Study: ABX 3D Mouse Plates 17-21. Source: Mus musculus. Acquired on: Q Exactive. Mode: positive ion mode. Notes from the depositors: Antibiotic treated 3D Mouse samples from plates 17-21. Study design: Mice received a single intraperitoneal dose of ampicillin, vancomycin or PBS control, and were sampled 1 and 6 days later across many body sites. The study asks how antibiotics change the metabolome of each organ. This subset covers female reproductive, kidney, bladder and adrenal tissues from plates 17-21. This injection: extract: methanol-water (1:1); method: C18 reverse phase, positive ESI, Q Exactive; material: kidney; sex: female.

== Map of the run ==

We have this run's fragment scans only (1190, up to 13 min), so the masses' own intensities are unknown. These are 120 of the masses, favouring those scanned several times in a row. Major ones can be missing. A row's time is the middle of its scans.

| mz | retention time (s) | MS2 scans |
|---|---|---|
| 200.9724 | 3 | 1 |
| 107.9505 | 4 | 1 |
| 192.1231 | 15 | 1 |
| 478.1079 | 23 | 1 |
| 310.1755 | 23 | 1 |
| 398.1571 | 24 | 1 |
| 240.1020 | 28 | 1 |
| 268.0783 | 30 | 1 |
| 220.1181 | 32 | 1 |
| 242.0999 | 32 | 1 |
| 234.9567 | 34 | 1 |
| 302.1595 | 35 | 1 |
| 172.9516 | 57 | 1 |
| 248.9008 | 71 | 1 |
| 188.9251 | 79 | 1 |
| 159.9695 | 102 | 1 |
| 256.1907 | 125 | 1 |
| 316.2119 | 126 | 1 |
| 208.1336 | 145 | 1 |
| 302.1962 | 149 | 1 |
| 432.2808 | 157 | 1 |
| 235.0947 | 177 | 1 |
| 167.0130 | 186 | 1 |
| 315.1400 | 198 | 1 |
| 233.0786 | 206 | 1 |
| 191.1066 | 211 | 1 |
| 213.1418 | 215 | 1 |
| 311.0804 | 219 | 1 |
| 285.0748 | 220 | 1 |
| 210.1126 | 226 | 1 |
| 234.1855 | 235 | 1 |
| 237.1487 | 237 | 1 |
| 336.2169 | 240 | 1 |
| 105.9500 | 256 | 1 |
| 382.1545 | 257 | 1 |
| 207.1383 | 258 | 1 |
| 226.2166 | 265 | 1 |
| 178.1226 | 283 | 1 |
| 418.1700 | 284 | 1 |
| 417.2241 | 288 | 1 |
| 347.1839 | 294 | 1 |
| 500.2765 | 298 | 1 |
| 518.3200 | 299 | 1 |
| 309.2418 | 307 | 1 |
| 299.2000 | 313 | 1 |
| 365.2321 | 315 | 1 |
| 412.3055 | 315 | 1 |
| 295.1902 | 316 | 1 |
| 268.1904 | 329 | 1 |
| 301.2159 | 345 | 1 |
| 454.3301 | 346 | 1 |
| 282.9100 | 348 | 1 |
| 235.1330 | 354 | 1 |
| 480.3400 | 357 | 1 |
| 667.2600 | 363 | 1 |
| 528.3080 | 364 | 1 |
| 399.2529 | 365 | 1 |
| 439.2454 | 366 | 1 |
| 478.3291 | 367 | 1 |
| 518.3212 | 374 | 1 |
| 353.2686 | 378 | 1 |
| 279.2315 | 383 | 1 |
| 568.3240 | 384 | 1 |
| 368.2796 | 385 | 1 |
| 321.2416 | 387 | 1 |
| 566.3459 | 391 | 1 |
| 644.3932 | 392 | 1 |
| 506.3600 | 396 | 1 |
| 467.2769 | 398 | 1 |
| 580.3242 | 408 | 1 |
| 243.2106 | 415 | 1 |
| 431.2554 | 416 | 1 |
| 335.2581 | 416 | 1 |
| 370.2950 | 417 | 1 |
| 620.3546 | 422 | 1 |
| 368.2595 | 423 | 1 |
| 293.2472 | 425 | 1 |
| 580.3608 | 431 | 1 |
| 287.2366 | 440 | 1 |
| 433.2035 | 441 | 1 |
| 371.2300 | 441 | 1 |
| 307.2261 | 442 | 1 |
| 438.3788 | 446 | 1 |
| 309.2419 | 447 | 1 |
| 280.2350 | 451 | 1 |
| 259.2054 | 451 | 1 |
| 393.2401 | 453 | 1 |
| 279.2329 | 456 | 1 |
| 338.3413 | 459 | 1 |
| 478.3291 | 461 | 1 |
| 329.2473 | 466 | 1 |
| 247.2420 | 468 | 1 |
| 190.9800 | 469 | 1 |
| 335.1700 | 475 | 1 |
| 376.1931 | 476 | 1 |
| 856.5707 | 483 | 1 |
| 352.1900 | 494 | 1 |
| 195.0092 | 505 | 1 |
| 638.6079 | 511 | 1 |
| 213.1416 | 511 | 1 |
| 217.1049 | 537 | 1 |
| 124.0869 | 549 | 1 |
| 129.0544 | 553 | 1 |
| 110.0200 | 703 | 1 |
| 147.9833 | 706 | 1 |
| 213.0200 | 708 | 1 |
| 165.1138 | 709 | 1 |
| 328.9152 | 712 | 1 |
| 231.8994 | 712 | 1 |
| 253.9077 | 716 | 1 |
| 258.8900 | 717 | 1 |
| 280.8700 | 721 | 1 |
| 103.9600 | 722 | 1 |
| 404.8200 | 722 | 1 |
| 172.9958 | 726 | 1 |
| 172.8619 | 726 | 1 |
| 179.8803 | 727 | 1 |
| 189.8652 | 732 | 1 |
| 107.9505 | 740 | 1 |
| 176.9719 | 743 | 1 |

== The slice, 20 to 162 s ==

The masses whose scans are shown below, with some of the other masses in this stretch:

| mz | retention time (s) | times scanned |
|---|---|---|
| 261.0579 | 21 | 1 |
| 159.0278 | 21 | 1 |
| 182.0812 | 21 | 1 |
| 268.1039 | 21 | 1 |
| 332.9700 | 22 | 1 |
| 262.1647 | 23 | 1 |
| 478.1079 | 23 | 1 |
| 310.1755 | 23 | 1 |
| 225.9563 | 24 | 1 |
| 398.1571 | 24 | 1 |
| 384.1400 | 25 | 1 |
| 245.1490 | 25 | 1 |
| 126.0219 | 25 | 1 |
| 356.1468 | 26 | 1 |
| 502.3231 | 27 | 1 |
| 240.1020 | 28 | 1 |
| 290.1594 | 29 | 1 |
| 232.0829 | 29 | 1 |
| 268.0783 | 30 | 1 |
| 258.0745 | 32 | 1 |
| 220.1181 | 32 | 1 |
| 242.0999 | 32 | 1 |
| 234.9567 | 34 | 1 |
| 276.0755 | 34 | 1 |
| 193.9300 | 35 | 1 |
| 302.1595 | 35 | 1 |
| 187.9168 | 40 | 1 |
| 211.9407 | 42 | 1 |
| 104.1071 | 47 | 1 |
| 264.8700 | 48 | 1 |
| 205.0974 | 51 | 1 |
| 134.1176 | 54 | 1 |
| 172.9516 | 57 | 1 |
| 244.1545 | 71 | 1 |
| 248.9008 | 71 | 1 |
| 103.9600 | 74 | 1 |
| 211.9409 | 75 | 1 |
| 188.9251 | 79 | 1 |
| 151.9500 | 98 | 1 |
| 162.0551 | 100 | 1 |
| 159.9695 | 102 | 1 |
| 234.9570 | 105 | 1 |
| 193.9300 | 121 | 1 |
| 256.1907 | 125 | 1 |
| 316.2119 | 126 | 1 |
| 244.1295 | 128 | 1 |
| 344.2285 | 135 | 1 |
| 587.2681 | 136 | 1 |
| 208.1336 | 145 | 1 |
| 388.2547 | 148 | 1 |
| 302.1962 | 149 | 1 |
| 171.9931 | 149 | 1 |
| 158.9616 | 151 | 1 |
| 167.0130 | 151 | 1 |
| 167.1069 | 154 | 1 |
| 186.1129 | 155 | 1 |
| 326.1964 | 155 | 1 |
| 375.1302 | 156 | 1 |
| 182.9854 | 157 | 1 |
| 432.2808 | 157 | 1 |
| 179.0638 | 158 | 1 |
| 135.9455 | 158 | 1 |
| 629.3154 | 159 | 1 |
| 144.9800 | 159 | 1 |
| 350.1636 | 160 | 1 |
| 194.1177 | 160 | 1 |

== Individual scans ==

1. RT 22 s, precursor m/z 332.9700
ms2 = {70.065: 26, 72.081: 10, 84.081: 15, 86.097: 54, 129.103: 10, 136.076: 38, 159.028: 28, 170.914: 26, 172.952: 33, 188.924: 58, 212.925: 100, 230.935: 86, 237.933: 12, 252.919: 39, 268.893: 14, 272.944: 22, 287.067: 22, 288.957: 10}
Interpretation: Reads as inorganic or metal-containing ion. Estimated probability 0.65.

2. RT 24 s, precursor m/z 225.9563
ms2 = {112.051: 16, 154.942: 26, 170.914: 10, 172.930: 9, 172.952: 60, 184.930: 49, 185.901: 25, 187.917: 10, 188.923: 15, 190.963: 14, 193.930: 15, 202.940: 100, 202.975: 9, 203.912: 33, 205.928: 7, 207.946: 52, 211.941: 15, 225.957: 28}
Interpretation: Reads as inorganic or metal-containing ion. Estimated probability 0.65.

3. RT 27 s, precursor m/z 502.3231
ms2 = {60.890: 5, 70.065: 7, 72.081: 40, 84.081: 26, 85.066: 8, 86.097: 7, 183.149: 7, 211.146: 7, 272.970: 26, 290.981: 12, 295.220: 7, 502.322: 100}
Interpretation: Low-mass fragments fit 86.097 C5H12N+, 84.081 C5H10N+, 72.081 C4H10N+, 70.065 C4H8N+. Possible markers: 86.097 (leucine or isoleucine immonium), 84.081 (lysine or pipecolate immonium), 70.065 (proline immonium).

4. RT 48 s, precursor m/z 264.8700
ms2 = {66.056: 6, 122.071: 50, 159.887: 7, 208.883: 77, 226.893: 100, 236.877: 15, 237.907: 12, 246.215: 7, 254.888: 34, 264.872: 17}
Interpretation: Reads as inorganic or metal-containing ion. Estimated probability 0.80.

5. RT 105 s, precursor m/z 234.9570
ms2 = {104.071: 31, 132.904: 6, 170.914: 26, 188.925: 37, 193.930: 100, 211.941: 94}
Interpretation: Reads as inorganic or metal-containing ion. Estimated probability 0.80.

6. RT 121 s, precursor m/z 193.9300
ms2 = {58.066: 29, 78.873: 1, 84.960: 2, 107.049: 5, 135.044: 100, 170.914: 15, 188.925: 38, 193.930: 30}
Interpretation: No annotation.

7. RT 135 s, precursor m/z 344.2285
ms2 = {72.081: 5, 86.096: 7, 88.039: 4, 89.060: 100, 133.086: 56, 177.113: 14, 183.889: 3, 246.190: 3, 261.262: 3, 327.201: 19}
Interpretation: C14H30O8, seen as [M+NH4]+; assigned to heptaethylene glycol, OCCOCCOCCOCCOCCOCCOCCO. Estimated probability 0.94. Class: Organooxygen compounds.
Possible structures for C14H30O8 [M+NH4]+ (probability):
heptaethylene glycol, OCCOCCOCCOCCOCCOCCOCCO: 94%
something else: 6%
Assigned peaks:
89.060 C4H9O2+
133.086 C6H13O3+
177.113 C8H17O4+
327.201 C14H31O8+

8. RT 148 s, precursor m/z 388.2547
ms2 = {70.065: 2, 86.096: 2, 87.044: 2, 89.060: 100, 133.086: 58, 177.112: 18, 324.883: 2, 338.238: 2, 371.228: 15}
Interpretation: Likely Octaethylene glycol, OCCOCCOCCOCCOCCOCCOCCOCCO (C16H34O9, [M+NH4]+). Estimated probability 0.90. Class: Organooxygen compounds.
Possible structures for C16H34O9 [M+NH4]+ (probability):
Octaethylene glycol, OCCOCCOCCOCCOCCOCCOCCOCCO: 90%
something else: 10%
Assigned peaks:
89.060 C4H9O2+
133.086 C6H13O3+
177.112 C8H17O4+
371.228 C16H35O9+

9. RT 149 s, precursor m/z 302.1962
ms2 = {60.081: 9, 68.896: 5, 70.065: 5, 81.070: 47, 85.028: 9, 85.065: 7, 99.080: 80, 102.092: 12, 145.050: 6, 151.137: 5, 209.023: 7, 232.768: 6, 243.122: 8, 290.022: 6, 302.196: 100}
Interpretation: Likely formula C15H27NO5 ([M+H]+, ion C15H28NO5+). Estimated probability 0.71.
Assigned peaks:
60.081 C3H10N+
70.065 C4H8N+
81.070 C6H9+
85.028 C4H5O2+
85.065 C5H9O+
99.080 C6H11O+
102.092 C5H12NO+
145.050 C6H9O4+
243.122 C12H19O5+
302.196 C15H28NO5+ precursor

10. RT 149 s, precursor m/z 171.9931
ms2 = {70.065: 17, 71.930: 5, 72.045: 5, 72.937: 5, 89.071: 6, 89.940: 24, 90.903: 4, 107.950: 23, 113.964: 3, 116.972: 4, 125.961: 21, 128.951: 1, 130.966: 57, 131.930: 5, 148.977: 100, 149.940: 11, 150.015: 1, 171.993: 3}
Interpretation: Reads as inorganic or metal-containing ion. Estimated probability 0.80.

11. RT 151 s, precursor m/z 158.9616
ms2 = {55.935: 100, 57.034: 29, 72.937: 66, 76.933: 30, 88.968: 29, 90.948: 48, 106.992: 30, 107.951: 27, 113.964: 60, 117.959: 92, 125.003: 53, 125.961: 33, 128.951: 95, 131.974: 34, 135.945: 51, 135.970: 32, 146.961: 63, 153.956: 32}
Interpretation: Reads as salt cluster ion. Estimated probability 0.80.

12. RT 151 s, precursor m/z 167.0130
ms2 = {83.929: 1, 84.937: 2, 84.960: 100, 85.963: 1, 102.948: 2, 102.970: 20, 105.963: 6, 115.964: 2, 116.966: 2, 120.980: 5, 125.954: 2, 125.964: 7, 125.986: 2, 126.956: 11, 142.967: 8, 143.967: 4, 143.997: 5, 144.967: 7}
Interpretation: Reads as inorganic or metal-containing ion. Estimated probability 0.80.

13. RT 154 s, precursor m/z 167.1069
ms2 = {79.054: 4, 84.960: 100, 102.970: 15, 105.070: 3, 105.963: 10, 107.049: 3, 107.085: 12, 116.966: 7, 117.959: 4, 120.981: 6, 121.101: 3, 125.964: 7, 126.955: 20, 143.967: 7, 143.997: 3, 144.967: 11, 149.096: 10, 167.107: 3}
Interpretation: Ion formula probably C10H15O2+. This ion alone may not settle the call. Some main peaks are unassigned, so the spectrum may be mixed.

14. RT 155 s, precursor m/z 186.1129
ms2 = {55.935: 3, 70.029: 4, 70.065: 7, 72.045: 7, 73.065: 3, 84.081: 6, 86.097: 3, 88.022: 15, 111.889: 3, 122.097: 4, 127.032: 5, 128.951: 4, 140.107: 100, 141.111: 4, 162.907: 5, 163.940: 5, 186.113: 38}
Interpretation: Likely formula C9H15NO3 ([M+H]+, ion C9H16NO3+). Estimated probability 0.87. Class: Carboxylic acids and derivatives.
Assigned peaks:
70.065 C4H8N+
72.045 C3H6NO+
84.081 C5H10N+
122.097 C8H12N+
140.107 C8H14NO+
186.113 C9H16NO3+ precursor

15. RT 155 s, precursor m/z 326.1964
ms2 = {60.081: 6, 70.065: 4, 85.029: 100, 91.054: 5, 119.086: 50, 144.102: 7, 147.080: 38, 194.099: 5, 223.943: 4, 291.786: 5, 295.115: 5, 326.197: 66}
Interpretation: acylcarnitine; CAR 10:3;O; C17H27NO5; [M+H]+. The places of the oxygens and of any double bond are not determined.
Assigned peaks:
60.081 C3H10N+
85.029 C4H5O2+
91.054 C7H7+
119.086 C9H11+
144.102 C7H14NO2+
147.080 C10H11O+
326.197 C17H28NO5+ precursor

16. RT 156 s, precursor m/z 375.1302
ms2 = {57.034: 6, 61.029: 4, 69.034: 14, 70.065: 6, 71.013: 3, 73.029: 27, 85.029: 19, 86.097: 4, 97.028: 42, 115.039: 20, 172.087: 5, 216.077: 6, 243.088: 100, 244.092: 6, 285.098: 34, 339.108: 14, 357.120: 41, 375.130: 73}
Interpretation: Likely formula C17H18N4O6 ([M+H]+, ion C17H19N4O6+). Estimated probability 0.99. Class: Pteridines and derivatives.
Assigned peaks:
57.034 C3H5O+
61.029 C2H5O2+
69.034 C4H5O+
70.065 C4H8N+
73.029 C3H5O2+
85.029 C4H5O2+
86.097 C5H12N+
97.028 C5H5O2+
115.039 C5H7O3+
172.087 C10H10N3+
216.077 C11H10N3O2+
243.088 C12H11N4O2+
285.098 C14H13N4O3+
339.108 C17H15N4O4+
357.120 C17H17N4O5+
375.130 C17H19N4O6+ precursor

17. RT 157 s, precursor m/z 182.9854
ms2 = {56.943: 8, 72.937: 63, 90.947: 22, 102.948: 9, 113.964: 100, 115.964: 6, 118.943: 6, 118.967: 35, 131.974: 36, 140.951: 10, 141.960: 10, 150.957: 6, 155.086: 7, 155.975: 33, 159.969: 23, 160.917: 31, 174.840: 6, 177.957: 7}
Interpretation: Reads as inorganic or metal-containing ion. Estimated probability 0.80.

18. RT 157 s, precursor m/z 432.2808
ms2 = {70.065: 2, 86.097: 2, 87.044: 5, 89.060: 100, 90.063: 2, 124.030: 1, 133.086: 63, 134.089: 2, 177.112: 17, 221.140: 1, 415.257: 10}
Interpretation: Likely Nonaethylene glycol, OCCOCCOCCOCCOCCOCCOCCOCCOCCO (C18H38O10, [M+NH4]+). Estimated probability 0.88. Class: Organooxygen compounds.
Possible structures for C18H38O10 [M+NH4]+ (probability):
Nonaethylene glycol, OCCOCCOCCOCCOCCOCCOCCOCCOCCO: 88%
something else: 12%
Assigned peaks:
87.044 C4H7O2+
89.060 C4H9O2+
133.086 C6H13O3+
177.112 C8H17O4+

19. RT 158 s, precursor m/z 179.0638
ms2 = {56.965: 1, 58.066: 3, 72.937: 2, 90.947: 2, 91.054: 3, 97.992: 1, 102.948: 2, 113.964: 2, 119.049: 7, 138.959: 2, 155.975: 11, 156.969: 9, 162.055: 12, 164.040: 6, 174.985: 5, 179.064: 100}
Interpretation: Reads as inorganic or metal-containing ion. This scan alone may not settle the call. Estimated probability 0.78.

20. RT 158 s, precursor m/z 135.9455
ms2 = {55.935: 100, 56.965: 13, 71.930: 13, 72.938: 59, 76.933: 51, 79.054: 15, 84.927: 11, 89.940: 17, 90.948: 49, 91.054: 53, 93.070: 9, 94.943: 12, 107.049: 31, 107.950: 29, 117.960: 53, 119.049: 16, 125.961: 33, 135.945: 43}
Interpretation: Reads as inorganic or metal-containing ion. Estimated probability 0.80.

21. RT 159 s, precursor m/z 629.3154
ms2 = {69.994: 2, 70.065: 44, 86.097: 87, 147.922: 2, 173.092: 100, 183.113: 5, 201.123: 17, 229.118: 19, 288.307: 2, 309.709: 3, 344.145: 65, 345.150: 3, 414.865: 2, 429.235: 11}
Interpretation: Likely formula C27H44N6O11 ([M+H]+, ion C27H45N6O11+). Estimated probability 0.75.
Assigned peaks:
70.065 C4H8N+
86.097 C5H12N+
173.092 C7H13N2O3+
183.113 C9H15N2O2+
201.123 C9H17N2O3+
229.118 C10H17N2O4+
344.145 C14H22N3O7+

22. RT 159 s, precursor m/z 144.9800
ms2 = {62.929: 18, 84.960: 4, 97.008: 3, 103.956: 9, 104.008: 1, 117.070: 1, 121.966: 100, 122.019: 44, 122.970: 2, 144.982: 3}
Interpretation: Reads as inorganic or metal-containing ion. Estimated probability 0.80.

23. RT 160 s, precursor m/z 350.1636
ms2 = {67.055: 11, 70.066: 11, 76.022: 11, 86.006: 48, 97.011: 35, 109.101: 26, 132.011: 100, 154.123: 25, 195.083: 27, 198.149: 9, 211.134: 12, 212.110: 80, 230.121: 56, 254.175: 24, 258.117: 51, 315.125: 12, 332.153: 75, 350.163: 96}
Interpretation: Likely formula C15H27NO6S ([M+H]+, ion C15H28NO6S+). Estimated probability 0.89.
Possible structures for C15H27NO6S [M+H]+ (probability):
O=C(CCCCCCCC1NC(C(=O)O)CS1)OCC(O)CO (in silico): 21%
something else: 79%
Assigned peaks:
67.055 C5H7+
70.066 C4H8N+
76.022 C2H6NS+
86.006 C3H4NS+
97.011 C5H5S+
109.101 C8H13+
132.011 C4H6NO2S+
154.123 C9H16NO+
198.149 C11H20NO2+
212.110 C11H18NOS+
230.121 C11H20NO2S+
254.175 C14H24NO3+
258.117 C12H20NO3S+
332.153 C15H26NO5S+
350.163 C15H28NO6S+ precursor

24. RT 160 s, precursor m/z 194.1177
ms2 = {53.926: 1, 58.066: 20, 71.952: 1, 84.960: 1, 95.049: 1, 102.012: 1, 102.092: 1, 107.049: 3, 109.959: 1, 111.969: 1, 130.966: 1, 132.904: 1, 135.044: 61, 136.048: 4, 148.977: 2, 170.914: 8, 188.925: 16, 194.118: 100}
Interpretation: Likely formula C11H16NO2 ([M]+, ion C11H16NO2+). Estimated probability 0.83.
Possible structures for C11H16NO2 [M]+ (probability):
(4-carboxyphenyl)methyl-trimethylazanium, C[N+](C)(C)Cc1ccc(C(=O)O)cc1: 51%
(3-carboxyphenyl)methyl-trimethylazanium, C[N+](C)(C)Cc1cccc(C(=O)O)c1: 3%
something else: 46%
Assigned peaks:
58.066 C3H8N+
107.049 C7H7O+
135.044 C8H7O2+
194.118 C11H16NO2+ precursor

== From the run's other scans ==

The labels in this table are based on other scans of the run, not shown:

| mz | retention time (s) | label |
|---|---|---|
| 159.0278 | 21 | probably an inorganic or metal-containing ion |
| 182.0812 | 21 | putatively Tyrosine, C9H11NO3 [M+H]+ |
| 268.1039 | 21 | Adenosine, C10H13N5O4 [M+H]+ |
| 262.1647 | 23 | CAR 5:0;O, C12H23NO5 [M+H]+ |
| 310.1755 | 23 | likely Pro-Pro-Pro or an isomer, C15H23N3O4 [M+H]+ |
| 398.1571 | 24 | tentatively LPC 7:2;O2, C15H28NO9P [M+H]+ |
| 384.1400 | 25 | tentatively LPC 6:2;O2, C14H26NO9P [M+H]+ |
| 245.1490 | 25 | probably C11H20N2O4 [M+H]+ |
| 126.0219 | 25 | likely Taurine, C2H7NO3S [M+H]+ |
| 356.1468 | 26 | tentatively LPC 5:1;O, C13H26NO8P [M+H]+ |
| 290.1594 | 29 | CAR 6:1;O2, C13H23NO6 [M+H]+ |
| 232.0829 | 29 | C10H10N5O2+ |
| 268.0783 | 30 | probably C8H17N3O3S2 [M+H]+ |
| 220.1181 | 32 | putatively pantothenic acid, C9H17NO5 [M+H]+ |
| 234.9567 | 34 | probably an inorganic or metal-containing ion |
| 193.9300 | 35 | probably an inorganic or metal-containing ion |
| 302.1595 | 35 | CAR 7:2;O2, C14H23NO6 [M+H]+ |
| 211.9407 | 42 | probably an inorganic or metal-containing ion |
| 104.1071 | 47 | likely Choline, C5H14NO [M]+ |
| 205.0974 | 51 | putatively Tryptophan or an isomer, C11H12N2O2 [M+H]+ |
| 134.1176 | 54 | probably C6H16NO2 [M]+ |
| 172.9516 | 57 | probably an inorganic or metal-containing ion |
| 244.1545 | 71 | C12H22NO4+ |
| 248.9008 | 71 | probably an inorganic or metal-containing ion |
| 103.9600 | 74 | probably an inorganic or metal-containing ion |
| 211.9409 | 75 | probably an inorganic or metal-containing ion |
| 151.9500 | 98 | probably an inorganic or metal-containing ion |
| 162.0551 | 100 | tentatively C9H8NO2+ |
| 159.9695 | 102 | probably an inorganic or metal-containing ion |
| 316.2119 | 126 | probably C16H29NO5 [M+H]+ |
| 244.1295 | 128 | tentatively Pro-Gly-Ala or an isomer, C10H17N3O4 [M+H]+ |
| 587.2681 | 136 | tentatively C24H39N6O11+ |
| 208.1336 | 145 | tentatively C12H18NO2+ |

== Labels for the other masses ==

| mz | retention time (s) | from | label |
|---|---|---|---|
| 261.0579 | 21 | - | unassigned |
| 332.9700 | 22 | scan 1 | probably an inorganic or metal-containing ion |
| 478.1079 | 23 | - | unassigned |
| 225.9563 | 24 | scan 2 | probably an inorganic or metal-containing ion |
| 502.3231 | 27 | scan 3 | unassigned |
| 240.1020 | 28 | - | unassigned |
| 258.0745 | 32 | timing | probably [M+K]+ of the molecule that gives 220.1181 (putatively pantothenic acid) |
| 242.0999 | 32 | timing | probably [M+Na]+ of the molecule that gives 220.1181 (putatively pantothenic acid) |
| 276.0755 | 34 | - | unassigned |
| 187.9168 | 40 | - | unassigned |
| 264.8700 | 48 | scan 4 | probably an inorganic or metal-containing ion |
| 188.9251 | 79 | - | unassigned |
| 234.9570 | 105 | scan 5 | probably an inorganic or metal-containing ion |
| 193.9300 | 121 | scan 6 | unassigned |
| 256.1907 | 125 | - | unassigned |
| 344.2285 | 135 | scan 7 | heptaethylene glycol, C14H30O8 [M+NH4]+, usually a lab contaminant |
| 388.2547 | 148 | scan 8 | likely Octaethylene glycol, C16H34O9 [M+NH4]+, usually a lab contaminant |
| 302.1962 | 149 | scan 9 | probably C15H27NO5 [M+H]+ |
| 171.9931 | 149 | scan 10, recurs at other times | probably an inorganic or metal-containing ion (perhaps background, or a peak's tail) |
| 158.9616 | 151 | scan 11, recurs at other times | probably a salt cluster ion (perhaps background, or a peak's tail) |
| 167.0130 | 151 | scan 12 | probably an inorganic or metal-containing ion |
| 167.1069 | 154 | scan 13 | tentatively C10H15O2+ (the spectrum may be mixed) |
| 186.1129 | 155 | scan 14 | probably C9H15NO3 [M+H]+ |
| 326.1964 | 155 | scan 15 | CAR 10:3;O, C17H27NO5 [M+H]+ |
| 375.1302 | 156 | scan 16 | probably C17H18N4O6 [M+H]+ |
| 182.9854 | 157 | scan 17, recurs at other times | probably an inorganic or metal-containing ion (perhaps background, or a peak's tail) |
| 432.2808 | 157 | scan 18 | likely Nonaethylene glycol, C18H38O10 [M+NH4]+, usually a lab contaminant |
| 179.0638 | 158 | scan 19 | probably an inorganic or metal-containing ion |
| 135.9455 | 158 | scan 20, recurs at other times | probably an inorganic or metal-containing ion (perhaps background, or a peak's tail) |
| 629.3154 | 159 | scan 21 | probably C27H44N6O11 [M+H]+ |
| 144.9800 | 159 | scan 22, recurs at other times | probably an inorganic or metal-containing ion (perhaps background, or a peak's tail) |
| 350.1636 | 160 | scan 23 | probably C15H27NO6S [M+H]+ |
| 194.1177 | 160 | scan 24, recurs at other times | probably C11H16NO2 [M]+ (perhaps background, or a peak's tail) |

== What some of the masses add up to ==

- At 32 s, 3 masses probably come from one molecule, putatively pantothenic acid (C9H17NO5): 220.1181 [M+H]+, 242.0999 [M+Na]+ and 258.0745 [M+K]+.